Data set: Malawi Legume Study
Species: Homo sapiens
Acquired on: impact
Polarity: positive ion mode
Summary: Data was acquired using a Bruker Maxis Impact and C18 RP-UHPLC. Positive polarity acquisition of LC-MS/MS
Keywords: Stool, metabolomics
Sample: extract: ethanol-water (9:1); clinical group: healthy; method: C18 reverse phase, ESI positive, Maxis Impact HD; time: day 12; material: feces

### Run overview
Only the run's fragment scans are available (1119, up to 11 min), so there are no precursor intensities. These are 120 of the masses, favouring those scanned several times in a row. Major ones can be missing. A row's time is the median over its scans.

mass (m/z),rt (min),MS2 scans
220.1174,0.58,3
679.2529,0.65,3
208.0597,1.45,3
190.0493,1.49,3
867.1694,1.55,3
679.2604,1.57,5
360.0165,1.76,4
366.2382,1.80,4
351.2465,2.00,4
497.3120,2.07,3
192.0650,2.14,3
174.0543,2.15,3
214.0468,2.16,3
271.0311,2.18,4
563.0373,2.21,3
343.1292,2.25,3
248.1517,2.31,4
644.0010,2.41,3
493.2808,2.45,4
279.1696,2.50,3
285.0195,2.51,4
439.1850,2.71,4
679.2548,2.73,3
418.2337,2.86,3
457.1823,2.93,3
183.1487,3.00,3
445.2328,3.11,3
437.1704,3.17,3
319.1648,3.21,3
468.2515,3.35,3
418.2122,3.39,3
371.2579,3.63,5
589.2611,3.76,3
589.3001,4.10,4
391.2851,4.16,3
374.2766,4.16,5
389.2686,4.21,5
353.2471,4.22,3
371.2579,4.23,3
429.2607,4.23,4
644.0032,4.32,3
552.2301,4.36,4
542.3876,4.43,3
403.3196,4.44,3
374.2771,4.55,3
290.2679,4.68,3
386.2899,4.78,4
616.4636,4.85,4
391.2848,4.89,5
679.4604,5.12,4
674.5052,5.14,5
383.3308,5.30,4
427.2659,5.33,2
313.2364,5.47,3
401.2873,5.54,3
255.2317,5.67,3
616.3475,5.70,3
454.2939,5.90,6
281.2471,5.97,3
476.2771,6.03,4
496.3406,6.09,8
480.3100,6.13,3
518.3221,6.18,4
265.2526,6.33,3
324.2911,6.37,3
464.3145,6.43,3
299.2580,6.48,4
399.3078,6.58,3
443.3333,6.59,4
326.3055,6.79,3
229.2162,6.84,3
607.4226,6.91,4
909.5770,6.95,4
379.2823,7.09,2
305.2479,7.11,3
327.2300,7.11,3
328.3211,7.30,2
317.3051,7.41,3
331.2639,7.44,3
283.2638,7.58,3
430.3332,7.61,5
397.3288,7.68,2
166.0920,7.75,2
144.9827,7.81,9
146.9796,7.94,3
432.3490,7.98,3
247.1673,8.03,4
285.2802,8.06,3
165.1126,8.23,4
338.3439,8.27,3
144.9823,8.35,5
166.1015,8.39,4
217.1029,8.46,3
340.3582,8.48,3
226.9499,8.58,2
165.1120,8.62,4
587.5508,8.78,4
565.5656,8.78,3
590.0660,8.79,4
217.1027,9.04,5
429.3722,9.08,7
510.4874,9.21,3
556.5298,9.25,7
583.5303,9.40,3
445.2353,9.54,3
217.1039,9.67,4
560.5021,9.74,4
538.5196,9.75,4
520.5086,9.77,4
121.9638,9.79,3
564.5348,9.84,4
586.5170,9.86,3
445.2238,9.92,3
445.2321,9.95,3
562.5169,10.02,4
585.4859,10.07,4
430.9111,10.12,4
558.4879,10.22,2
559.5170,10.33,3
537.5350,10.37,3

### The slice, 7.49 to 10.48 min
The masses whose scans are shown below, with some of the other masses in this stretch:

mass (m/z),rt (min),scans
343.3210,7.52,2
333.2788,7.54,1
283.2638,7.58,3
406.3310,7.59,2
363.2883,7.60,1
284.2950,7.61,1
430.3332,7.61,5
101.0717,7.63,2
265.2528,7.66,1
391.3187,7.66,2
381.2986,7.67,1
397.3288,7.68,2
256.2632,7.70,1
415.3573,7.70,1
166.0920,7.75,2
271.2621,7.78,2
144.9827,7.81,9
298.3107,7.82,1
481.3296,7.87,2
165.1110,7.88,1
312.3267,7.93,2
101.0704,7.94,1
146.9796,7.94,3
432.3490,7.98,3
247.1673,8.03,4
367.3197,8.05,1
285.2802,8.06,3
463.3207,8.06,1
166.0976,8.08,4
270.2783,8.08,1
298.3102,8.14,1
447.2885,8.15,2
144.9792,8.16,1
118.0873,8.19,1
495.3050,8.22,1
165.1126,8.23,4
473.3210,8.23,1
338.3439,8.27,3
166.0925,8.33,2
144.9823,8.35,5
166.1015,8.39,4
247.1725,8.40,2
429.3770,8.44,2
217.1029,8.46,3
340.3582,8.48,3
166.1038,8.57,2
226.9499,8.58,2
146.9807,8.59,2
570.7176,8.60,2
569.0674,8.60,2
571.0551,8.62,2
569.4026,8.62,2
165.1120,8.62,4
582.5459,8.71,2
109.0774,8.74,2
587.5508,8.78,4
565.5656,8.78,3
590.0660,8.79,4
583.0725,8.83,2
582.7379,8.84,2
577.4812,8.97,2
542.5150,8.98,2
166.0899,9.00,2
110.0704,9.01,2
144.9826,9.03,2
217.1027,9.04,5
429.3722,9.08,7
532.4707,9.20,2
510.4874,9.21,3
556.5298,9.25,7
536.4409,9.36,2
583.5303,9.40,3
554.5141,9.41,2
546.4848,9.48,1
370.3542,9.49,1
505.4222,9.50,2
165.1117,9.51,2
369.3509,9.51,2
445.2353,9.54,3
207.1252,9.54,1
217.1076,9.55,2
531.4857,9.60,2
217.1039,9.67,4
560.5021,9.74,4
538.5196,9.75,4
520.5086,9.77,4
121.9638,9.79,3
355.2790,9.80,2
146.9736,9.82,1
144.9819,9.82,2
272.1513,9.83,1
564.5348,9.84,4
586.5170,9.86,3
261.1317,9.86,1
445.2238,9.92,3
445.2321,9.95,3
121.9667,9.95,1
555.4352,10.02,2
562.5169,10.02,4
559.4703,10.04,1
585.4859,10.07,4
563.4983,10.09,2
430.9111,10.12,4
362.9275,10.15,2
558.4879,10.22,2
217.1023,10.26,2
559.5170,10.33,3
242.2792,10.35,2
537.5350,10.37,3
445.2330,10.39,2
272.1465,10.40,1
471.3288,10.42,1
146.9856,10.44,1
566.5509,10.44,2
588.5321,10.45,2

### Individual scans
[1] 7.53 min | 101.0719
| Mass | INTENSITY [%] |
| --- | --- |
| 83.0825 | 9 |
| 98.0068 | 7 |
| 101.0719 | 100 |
Best ion formula, uncertain: C4H9N2O+. This scan alone may not settle the call.

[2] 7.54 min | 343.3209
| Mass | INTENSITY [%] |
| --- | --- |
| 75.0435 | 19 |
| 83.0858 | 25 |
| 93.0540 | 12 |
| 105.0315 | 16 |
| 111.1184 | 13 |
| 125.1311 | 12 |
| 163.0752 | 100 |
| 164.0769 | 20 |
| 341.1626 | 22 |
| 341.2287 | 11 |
Ion formula C21H43O3+; adduct and structure open.

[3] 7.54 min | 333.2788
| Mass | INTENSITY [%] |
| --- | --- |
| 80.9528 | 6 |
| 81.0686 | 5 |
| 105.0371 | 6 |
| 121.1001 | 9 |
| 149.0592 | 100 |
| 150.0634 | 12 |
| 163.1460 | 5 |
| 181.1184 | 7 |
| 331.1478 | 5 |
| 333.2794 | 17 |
Best ion formula, uncertain: C22H37O2+.
Possible structures for C22H36O2 [M+H]+ (probability):
  Ganaxolone, CC(=O)C1CCC2C3CCC4CC(C)(O)CCC4(C)C3CCC12C: 0.25
  methyl 4-tetradecylbenzoate, CCCCCCCCCCCCCCc1ccc(C(=O)OC)cc1: 0.11
  not listed: 0.64
Peak assignments:
  121.1001: C9H13+
  149.0592: C9H9O2+ (loss of C13H28)
  333.2794: precursor

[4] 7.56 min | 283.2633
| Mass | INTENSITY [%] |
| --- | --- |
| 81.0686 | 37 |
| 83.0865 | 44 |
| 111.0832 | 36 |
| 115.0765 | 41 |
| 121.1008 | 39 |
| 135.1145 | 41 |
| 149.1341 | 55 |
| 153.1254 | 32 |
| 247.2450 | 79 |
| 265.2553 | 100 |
Ion formula C18H35O2+; adduct and structure open. This scan alone may not settle the call.

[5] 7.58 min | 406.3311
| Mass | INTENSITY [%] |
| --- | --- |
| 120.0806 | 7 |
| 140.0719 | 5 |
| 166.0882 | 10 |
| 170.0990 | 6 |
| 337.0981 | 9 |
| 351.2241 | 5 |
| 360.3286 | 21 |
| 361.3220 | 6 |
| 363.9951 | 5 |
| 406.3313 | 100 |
Best ion formula, uncertain: C25H44NO3+.

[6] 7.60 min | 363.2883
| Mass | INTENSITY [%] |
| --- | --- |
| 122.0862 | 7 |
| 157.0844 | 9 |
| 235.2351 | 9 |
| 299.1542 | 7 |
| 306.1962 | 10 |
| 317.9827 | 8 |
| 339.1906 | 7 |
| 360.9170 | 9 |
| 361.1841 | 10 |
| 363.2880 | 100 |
Best ion formula, uncertain: C21H40NaO3+. This ion alone may not settle the call.

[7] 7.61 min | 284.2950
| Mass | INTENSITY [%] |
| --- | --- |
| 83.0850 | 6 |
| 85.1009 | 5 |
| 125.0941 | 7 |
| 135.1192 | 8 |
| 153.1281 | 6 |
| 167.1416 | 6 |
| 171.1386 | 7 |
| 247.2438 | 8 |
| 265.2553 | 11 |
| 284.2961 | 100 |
Best ion formula, uncertain: C18H38NO+.

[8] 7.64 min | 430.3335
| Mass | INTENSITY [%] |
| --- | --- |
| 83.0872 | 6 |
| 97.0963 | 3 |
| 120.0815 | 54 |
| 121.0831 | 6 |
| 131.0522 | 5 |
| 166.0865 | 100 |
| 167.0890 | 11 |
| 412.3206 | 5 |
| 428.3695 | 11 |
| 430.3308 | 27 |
Ion formula C27H44NO3+; adduct and structure open. This scan alone may not settle the call.
Peak assignments:
  120.0815: C8H10N+
  166.0865: C9H12NO2+
  412.3206: C27H42NO2+ (loss of H2O)
  430.3308: precursor

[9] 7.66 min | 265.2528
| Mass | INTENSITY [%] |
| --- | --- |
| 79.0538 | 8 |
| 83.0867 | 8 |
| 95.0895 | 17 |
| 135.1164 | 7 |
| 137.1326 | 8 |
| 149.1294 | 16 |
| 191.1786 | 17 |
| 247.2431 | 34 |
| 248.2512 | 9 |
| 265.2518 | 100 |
C18H33O+; most likely C18H32O as [M+H]+. No structure assigned.
Peak assignments:
  79.0538: C6H7+ (loss of C12H26O)
  83.0867: C6H11+ (loss of C12H22O)
  135.1164: C10H15+ (loss of C8H18O)
  137.1326: C10H17+ (loss of C8H16O)
  191.1786: C14H23+ (loss of C4H10O)
  247.2431: C18H31+ (loss of H2O)
  265.2518: precursor

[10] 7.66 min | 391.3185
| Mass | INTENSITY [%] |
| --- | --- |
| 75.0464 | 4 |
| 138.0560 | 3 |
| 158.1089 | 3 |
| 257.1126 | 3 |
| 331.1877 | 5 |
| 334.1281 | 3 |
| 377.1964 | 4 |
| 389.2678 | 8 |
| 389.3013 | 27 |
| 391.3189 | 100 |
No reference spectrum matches. Formula: undetermined. Fragments with one fitting formula: 138.0560 C7H8NO2+.

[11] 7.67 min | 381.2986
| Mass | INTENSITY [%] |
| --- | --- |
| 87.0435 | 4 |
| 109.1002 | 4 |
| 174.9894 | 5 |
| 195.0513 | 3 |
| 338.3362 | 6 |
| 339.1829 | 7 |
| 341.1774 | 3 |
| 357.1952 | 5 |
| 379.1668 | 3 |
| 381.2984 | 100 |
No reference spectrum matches. Formula: undetermined. Fragments with one fitting formula: 87.0435 C4H7O2+.

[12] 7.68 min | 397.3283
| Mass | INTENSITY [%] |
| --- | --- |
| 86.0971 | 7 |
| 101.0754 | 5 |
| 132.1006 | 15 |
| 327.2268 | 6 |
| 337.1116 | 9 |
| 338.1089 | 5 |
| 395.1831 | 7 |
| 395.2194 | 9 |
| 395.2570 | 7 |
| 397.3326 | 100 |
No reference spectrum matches. Formula: undetermined. Fragments with one fitting formula: 86.0971 C5H12N+. Commonly read as 86.0971 (leucine or isoleucine immonium), though other structures fit.

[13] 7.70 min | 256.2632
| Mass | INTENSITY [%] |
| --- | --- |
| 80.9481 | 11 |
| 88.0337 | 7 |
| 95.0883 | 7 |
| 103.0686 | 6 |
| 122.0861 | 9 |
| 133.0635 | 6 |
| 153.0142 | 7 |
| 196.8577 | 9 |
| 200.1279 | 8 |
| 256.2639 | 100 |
Ion formula C16H34NO+; adduct and structure open. This scan alone may not settle the call.

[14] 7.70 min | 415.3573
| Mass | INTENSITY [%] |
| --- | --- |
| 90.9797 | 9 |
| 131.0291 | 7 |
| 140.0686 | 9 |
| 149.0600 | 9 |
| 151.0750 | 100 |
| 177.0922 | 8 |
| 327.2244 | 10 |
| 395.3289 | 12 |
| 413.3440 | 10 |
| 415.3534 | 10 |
Best ion formula, uncertain: C28H47O2+. Likely class: Prenol lipids.
Possible structures for C28H46O2 [M+H]+ (probability):
  CC(C)=CCCC(C)CCCC(C)CCCC1(C)CCc2cc(O)c(C)c(C)c2O1: 0.11
  CC(=CCCC(C)CCCC1(C)CCc2cc(O)c(C)c(C)c2O1)CCCC(C)C: 0.10
  CC(=CCCC(C)CCCC1(C)CCc2c(C)c(O)cc(C)c2O1)CCCC(C)C: 0.09
  CC(=CCCC1(C)CCc2cc(O)c(C)c(C)c2O1)CCCC(C)CCCC(C)C: 0.09
  CC(C)=CCCC(C)CCCC(C)CCCC1(C)CCc2c(C)c(O)cc(C)c2O1: 0.08
  not listed: 0.53
Peak assignments:
  149.0600: C9H9O2+
  151.0750: C9H11O2+
  177.0922: C11H13O2+
  415.3534: precursor

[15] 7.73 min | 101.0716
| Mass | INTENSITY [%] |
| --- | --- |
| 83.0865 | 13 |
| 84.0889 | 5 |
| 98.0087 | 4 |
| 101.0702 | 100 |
C4H9N2O+; most likely C4H8N2O as [M+H]+. No structure assigned.

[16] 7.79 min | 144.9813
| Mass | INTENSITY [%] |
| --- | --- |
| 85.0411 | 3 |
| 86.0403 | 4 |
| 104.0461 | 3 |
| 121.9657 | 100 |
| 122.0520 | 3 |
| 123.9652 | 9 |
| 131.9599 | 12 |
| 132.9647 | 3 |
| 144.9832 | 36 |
Reads as inorganic or metal-containing ion.

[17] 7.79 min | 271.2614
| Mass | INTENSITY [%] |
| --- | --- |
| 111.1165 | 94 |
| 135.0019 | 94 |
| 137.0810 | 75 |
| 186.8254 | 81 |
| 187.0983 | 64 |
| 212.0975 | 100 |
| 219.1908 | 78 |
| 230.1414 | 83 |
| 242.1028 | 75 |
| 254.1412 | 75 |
Best ion formula, uncertain: C17H35O2+. This scan alone may not settle the call.

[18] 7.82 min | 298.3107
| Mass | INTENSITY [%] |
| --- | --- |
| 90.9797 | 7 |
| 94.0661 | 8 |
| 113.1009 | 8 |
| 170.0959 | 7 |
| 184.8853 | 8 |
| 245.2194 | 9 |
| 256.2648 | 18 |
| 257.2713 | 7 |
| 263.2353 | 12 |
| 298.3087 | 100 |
Best ion formula, uncertain: C19H40NO+.

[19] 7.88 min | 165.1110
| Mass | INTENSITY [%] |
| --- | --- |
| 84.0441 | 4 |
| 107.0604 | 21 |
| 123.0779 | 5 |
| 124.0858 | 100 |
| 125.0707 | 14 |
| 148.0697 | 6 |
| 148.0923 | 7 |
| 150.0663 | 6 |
Best ion formula, uncertain: C8H13N4+.
Peak assignments:
  107.0604: C6H7N2+ (loss of C2H6N2)
  124.0858: C6H10N3+ (loss of C2H3N)

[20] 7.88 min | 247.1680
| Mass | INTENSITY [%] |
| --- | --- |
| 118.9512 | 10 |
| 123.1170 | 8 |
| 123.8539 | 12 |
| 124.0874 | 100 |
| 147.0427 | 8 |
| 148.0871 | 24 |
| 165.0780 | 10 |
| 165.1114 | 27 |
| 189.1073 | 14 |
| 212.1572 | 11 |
Ion formula C12H19N6+; adduct and structure open. This scan alone may not settle the call.
Peak assignments:
  124.0874: C6H10N3+ (loss of C6H9N3)
  148.0871: C8H10N3+ (loss of C4H9N3)

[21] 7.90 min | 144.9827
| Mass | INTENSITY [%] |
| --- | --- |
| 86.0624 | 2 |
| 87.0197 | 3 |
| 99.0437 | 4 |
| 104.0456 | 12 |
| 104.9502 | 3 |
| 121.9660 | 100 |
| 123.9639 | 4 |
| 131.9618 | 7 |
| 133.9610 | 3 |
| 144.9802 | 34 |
Reads as inorganic or metal-containing ion.

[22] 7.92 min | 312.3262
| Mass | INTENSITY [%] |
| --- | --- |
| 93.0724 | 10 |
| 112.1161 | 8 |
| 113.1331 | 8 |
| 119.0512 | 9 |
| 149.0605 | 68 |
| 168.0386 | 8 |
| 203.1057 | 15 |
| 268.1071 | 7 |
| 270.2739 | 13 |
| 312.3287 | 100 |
Best ion formula, uncertain: C20H42NO+. This scan alone may not settle the call.

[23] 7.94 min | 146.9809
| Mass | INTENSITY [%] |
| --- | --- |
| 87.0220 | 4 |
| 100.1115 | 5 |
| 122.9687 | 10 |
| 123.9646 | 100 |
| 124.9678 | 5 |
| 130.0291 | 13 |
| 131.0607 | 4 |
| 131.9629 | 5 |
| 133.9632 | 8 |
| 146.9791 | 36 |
Reads as inorganic or metal-containing ion.

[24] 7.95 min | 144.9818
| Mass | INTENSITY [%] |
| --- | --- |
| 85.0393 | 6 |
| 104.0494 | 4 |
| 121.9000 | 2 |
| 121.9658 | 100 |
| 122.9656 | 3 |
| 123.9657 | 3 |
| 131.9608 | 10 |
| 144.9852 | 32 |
Reads as inorganic or metal-containing ion.

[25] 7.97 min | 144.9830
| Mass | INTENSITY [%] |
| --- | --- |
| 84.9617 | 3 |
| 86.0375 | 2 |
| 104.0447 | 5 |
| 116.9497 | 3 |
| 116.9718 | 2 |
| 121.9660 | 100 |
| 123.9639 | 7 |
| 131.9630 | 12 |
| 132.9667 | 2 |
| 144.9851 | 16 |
Reads as inorganic or metal-containing ion.

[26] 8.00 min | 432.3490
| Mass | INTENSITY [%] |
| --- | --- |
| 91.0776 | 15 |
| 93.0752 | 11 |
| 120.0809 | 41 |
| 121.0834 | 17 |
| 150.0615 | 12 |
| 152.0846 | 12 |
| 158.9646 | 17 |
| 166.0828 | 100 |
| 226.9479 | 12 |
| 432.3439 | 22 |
Ion formula C27H46NO3+; adduct and structure open. Some main peaks are unassigned, so the spectrum may be mixed.

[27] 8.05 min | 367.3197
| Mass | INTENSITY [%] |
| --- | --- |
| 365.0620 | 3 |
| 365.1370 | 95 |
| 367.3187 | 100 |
Best ion formula, uncertain: C23H43O3+. This scan alone may not settle the call.

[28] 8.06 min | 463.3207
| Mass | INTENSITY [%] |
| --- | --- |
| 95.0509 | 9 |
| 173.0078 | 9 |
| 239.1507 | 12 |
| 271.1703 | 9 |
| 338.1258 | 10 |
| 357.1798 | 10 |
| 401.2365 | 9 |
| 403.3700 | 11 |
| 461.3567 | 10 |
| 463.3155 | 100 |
Best ion formula, uncertain: C29H44NaO3+. This ion alone may not settle the call.

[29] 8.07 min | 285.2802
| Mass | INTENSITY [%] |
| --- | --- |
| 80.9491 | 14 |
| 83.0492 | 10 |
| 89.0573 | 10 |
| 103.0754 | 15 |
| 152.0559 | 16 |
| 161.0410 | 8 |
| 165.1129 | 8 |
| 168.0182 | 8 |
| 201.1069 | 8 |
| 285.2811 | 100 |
Ion formula C18H37O2+; adduct and structure open. This scan alone may not settle the call.

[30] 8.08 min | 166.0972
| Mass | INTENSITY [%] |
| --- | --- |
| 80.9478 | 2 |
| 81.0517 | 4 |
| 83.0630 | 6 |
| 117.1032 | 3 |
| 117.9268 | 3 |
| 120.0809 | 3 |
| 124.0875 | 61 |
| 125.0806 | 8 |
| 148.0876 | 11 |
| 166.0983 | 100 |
C8H12N3O+; most likely C8H11N3O as [M+H]+. No structure assigned. This scan alone may not settle the call.
Possible structures for C8H11N3O [M+H]+ (probability):
  N-(2,5-dimethylpyrimidin-4-yl)acetamide, CC(=O)Nc1nc(C)ncc1C (in silico): 0.06
  N-(2,6-dimethylpyrimidin-4-yl)acetamide, CC(=O)Nc1cc(C)nc(C)n1 (in silico): 0.04
  N-(4,6-dimethylpyrimidin-2-yl)acetamide, CC(=O)Nc1nc(C)cc(C)n1: 0.04
  not listed: 0.86
Peak assignments:
  124.0875: C6H10N3+ (loss of C2H2O)
  148.0876: C8H10N3+ (loss of H2O)
  166.0983: precursor

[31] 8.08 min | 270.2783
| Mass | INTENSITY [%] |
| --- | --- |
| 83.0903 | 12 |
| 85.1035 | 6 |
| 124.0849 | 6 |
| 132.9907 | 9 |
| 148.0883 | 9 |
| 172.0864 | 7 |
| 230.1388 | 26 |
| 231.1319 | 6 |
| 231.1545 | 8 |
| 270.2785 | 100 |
Best ion formula, uncertain: C17H36NO+. This scan alone may not settle the call.

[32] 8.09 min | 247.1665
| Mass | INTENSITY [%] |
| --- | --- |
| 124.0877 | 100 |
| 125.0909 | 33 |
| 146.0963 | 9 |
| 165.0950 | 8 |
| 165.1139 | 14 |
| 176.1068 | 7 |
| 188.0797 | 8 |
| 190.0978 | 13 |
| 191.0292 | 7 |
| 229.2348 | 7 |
Ion formula C12H19N6+; adduct and structure open. This scan alone may not settle the call.
Peak assignments:
  124.0877: C6H10N3+ (loss of C6H9N3)
  165.1139: C8H13N4+ (loss of C4H6N2)

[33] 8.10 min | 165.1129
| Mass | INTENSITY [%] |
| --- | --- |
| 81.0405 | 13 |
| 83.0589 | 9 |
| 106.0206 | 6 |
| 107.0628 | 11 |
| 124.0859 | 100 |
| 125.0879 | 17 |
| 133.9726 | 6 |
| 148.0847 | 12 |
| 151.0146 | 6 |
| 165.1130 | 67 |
Best ion formula, uncertain: C8H13N4+. This scan alone may not settle the call.
Peak assignments:
  124.0859: C6H10N3+ (loss of C2H3N)
  165.1130: precursor

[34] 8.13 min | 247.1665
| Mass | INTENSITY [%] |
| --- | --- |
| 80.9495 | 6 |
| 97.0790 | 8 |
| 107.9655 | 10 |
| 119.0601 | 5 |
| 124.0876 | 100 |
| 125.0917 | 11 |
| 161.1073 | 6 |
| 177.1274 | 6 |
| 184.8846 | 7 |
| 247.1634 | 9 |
Ion formula C12H19N6+; adduct and structure open. This scan alone may not settle the call.
Peak assignments:
  119.0601: C7H7N2+ (loss of C5H12N4)
  124.0876: C6H10N3+ (loss of C6H9N3)
  161.1073: C10H13N2+ (loss of C2H6N4)

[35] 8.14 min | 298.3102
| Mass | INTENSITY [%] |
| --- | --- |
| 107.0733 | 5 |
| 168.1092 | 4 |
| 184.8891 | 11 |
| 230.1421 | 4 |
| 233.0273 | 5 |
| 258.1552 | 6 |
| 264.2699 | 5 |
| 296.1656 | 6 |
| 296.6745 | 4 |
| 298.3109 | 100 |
Best ion formula, uncertain: C19H40NO+.

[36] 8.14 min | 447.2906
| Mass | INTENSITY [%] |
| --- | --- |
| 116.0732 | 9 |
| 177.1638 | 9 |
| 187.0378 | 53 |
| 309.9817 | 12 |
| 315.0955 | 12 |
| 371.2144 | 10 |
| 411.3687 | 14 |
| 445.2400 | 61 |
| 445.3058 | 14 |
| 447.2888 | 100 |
Best ion formula, uncertain: C28H40NaO3+. This scan alone may not settle the call.

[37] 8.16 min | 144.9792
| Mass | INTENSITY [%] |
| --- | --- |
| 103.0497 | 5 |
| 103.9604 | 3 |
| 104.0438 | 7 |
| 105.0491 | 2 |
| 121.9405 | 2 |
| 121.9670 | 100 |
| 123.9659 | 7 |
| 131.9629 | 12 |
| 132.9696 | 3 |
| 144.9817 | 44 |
Reads as inorganic or metal-containing ion.

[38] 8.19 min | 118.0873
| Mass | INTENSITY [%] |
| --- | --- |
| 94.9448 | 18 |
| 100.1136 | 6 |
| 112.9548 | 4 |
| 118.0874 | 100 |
Best ion formula, uncertain: C5H12NO2+. This scan alone may not settle the call.

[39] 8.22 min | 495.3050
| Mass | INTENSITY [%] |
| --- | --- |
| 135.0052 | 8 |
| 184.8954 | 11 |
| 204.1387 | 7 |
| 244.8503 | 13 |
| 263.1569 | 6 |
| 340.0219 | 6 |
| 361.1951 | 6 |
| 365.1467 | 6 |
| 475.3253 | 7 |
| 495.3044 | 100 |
Best ion formula, uncertain: C29H44NaO5+. This ion alone may not settle the call.

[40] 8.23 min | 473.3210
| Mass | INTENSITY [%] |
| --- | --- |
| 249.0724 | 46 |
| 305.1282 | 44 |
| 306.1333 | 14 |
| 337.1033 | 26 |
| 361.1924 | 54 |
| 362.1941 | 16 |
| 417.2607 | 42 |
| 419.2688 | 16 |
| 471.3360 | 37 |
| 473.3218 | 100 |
Best ion formula, uncertain: C29H46O3P+. This scan alone may not settle the call. Some main peaks are unassigned, so the spectrum may be mixed.

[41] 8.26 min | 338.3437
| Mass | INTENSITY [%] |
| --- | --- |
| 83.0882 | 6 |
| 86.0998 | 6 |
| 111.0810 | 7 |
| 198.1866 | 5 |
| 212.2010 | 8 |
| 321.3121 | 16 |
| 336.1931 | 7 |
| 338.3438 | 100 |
Best ion formula, uncertain: C22H44NO+.

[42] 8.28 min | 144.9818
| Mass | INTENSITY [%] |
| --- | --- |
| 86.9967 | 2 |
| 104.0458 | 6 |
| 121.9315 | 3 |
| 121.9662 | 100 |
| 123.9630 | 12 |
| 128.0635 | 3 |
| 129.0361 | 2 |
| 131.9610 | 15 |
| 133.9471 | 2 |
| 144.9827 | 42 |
Reads as inorganic or metal-containing ion.

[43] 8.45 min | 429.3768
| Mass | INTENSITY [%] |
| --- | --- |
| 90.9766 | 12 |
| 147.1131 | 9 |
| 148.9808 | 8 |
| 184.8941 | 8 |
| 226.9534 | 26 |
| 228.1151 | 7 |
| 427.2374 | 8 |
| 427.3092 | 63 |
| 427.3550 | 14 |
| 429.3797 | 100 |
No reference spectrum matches. Formula: undetermined.

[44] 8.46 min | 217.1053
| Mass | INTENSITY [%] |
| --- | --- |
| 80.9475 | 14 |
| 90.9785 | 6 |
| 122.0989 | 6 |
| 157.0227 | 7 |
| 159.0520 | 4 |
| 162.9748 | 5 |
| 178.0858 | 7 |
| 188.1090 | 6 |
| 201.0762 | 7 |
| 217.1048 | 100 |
Reads as inorganic or metal-containing ion. This scan alone may not settle the call.

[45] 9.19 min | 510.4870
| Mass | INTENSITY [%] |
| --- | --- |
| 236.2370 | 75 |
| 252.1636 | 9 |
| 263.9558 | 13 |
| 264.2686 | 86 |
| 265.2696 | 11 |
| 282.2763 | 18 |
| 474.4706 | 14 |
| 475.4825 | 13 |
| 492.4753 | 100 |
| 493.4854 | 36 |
Level 3: Cer 32:1;O2 | C32H63NO3 | [M+H]+.
Peak assignments:
  236.2370: C16H30N+
  264.2686: C18H34N+
  474.4706: C32H60NO+ (loss of 2 H2O)
  492.4753: C32H62NO2+ (loss of H2O)

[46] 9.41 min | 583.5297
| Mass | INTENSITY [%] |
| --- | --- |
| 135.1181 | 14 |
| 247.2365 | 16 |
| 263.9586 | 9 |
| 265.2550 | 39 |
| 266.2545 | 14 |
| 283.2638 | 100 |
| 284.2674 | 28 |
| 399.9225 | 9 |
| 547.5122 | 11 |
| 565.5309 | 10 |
Ion formula C36H71O5+; adduct and structure open.
Possible structures for C36H70O5 [M+H]+ (probability):
  12-(12-hydroxyoctadecanoyloxy)octadecanoic acid, CCCCCCC(O)CCCCCCCCCCC(=O)OC(CCCCCC)CCCCCCCCCCC(=O)O: 0.04
  12-(7-hydroxyoctadecanoyloxy)octadecanoic acid, CCCCCCCCCCCC(O)CCCCCC(=O)OC(CCCCCC)CCCCCCCCCCC(=O)O: 0.04
  2-(2-hexadecanoyloxyethoxy)ethyl hexadecanoate, CCCCCCCCCCCCCCCC(=O)OCCOCCOC(=O)CCCCCCCCCCCCCCC: 0.03
  not listed: 0.89
Peak assignments:
  135.1181: C10H15+
  283.2638: C18H35O2+
  547.5122: C36H67O3+ (loss of 2 H2O)

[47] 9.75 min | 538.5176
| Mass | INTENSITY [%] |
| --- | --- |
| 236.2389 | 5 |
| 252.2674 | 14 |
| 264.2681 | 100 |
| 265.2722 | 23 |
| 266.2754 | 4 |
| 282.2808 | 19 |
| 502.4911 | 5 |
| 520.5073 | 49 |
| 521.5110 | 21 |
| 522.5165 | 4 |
Lipid: Cer 18:1;O2/16:0 (C34H67NO3, [M+H]+).
Peak assignments:
  236.2389: C16H30N+
  252.2674: C17H34N+
  264.2681: C18H34N+
  282.2808: C18H36NO+
  520.5073: C34H66NO2+ (loss of H2O)

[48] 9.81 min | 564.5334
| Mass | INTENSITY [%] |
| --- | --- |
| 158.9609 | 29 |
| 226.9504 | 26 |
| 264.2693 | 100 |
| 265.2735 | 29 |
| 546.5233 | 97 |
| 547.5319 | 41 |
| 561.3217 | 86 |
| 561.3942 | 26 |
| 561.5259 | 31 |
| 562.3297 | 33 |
Level 3: Cer 18:1;O2/18:1 | C36H69NO3 | [M+H]+. Double-bond positions are not determined.
Peak assignments:
  264.2693: C18H34N+
  546.5233: C36H68NO2+ (loss of H2O)

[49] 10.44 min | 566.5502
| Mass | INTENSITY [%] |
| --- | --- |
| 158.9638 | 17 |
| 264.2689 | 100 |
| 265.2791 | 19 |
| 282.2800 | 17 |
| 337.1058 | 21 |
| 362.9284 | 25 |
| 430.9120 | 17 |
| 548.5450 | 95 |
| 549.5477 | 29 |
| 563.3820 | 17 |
The fragments point to ceramide: Cer 18:1;O2/18:0, C36H71NO3, [M+H]+.
Peak assignments:
  264.2689: C18H34N+
  282.2800: C18H36NO+

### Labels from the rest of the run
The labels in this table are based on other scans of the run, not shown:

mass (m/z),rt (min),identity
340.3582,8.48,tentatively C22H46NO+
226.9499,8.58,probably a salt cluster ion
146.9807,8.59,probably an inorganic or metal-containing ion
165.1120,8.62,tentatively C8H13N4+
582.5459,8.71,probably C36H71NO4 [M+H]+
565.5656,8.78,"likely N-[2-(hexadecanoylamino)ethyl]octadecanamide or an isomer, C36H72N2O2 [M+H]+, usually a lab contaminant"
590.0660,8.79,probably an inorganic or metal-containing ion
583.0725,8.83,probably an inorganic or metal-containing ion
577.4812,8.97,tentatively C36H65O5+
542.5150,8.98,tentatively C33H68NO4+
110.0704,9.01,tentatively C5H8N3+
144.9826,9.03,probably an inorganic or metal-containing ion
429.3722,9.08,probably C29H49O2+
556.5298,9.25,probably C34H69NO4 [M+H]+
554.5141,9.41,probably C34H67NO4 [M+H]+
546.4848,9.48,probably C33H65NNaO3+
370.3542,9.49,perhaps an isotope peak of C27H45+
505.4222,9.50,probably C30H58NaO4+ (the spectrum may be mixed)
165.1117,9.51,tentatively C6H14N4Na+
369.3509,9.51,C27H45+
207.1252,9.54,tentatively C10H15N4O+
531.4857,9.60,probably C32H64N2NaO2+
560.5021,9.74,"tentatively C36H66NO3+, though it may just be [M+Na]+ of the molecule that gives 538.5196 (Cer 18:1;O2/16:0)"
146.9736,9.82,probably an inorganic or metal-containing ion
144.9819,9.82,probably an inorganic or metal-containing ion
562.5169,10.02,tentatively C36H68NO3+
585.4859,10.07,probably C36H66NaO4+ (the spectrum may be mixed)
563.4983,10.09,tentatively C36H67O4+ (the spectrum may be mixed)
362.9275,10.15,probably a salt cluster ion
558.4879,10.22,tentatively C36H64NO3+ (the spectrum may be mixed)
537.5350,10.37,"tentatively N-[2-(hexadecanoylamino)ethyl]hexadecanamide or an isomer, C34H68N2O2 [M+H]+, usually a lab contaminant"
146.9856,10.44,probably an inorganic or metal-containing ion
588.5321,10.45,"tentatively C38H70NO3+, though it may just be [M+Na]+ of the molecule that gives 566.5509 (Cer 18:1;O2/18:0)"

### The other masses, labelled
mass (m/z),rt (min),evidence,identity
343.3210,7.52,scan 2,probably C21H43O3+
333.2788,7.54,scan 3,tentatively C22H37O2+
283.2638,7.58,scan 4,probably C18H35O2+
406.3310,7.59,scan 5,tentatively C25H44NO3+
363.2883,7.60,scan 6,tentatively C21H40NaO3+
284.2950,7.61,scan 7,tentatively C18H38NO+
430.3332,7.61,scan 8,probably C27H44NO3+
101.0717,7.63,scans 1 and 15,probably C4H8N2O [M+H]+
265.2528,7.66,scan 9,probably C18H32O [M+H]+
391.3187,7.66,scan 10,unknown
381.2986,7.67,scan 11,unknown
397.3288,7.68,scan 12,unknown
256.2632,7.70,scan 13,probably C16H34NO+
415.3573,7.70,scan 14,tentatively C28H47O2+
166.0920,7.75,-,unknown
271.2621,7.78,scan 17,tentatively C17H35O2+
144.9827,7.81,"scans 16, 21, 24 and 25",probably an inorganic or metal-containing ion
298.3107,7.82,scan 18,tentatively C19H40NO+
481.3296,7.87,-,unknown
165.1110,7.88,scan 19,tentatively C8H13N4+
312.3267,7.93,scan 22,tentatively C20H42NO+
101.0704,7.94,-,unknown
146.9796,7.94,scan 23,probably an inorganic or metal-containing ion
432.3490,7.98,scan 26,probably C27H46NO3+ (the spectrum may be mixed)
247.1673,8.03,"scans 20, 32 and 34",probably C12H19N6+
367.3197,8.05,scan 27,tentatively C23H43O3+
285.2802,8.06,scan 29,probably C18H37O2+
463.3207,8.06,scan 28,tentatively C29H44NaO3+
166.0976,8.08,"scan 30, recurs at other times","probably C8H11N3O [M+H]+ (perhaps background, or a peak's tail)"
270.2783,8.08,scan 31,tentatively C17H36NO+
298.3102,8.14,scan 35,tentatively C19H40NO+
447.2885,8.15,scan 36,tentatively C28H40NaO3+
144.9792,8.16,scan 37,probably an inorganic or metal-containing ion
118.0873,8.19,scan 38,tentatively C5H12NO2+
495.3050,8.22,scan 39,tentatively C29H44NaO5+
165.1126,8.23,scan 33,tentatively C8H13N4+
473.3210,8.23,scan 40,tentatively C29H46O3P+ (the spectrum may be mixed)
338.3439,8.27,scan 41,tentatively C22H44NO+
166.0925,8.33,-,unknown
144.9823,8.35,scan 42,probably an inorganic or metal-containing ion
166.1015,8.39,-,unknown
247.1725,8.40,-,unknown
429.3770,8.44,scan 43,unknown
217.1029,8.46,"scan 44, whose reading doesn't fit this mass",unknown
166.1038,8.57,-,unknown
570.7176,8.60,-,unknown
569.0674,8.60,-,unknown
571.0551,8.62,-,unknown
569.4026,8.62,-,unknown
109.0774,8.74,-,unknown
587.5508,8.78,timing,"probably [M+Na]+ of the molecule that gives 565.5656 (likely N-[2-(hexadecanoylamino)ethyl]octadecanamide or an isomer), usually a lab contaminant"
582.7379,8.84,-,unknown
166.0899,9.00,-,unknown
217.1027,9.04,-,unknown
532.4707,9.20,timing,probably [M+Na]+ of the molecule that gives 510.4874 (Cer 32:1;O2)
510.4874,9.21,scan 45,"Cer 32:1;O2, C32H63NO3 [M+H]+"
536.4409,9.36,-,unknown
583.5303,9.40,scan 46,C36H71O5+
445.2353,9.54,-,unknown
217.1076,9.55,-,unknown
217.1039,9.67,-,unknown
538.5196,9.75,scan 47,"Cer 18:1;O2/16:0, C34H67NO3 [M+H]+"
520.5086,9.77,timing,probably [M+H-H2O]+ of the molecule that gives 538.5196 (Cer 18:1;O2/16:0)
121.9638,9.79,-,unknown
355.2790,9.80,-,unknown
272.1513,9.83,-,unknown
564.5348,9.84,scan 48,"Cer 18:1;O2/18:1, C36H69NO3 [M+H]+"
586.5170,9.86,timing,probably [M+Na]+ of the molecule that gives 564.5348 (Cer 18:1;O2/18:1)
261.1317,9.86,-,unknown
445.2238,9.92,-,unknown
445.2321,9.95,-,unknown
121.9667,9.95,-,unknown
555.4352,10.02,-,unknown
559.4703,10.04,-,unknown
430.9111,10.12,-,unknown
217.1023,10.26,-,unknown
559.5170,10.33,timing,"probably [M+Na]+ of the molecule that gives 537.5350 (tentatively N-[2-(hexadecanoylamino)ethyl]hexadecanamide or an isomer), usually a lab contaminant"
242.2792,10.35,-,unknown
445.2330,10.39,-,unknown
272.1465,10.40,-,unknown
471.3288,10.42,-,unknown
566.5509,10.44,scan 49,"Cer 18:1;O2/18:0, C36H71NO3 [M+H]+"

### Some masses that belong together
- At 8.78 min, 2 masses probably come from one molecule, likely N-[2-(hexadecanoylamino)ethyl]octadecanamide or an isomer (C36H72N2O2), usually a lab contaminant: 565.5656 [M+H]+ and 587.5508 [M+Na]+.
- At 9.21 min, 2 masses probably come from one molecule, Cer 32:1;O2 (C32H63NO3): 510.4874 [M+H]+ and 532.4707 [M+Na]+.
- At 9.75 min, 2 masses probably come from one molecule, Cer 18:1;O2/16:0 (C34H67NO3): 538.5196 [M+H]+ and 520.5086 [M+H-H2O]+.
- At 9.84 min, 2 masses probably come from one molecule, Cer 18:1;O2/18:1 (C36H69NO3): 564.5348 [M+H]+ and 586.5170 [M+Na]+.
- At 10.37 min, 2 masses probably come from one molecule, tentatively N-[2-(hexadecanoylamino)ethyl]hexadecanamide or an isomer (C34H68N2O2), usually a lab contaminant: 537.5350 [M+H]+ and 559.5170 [M+Na]+.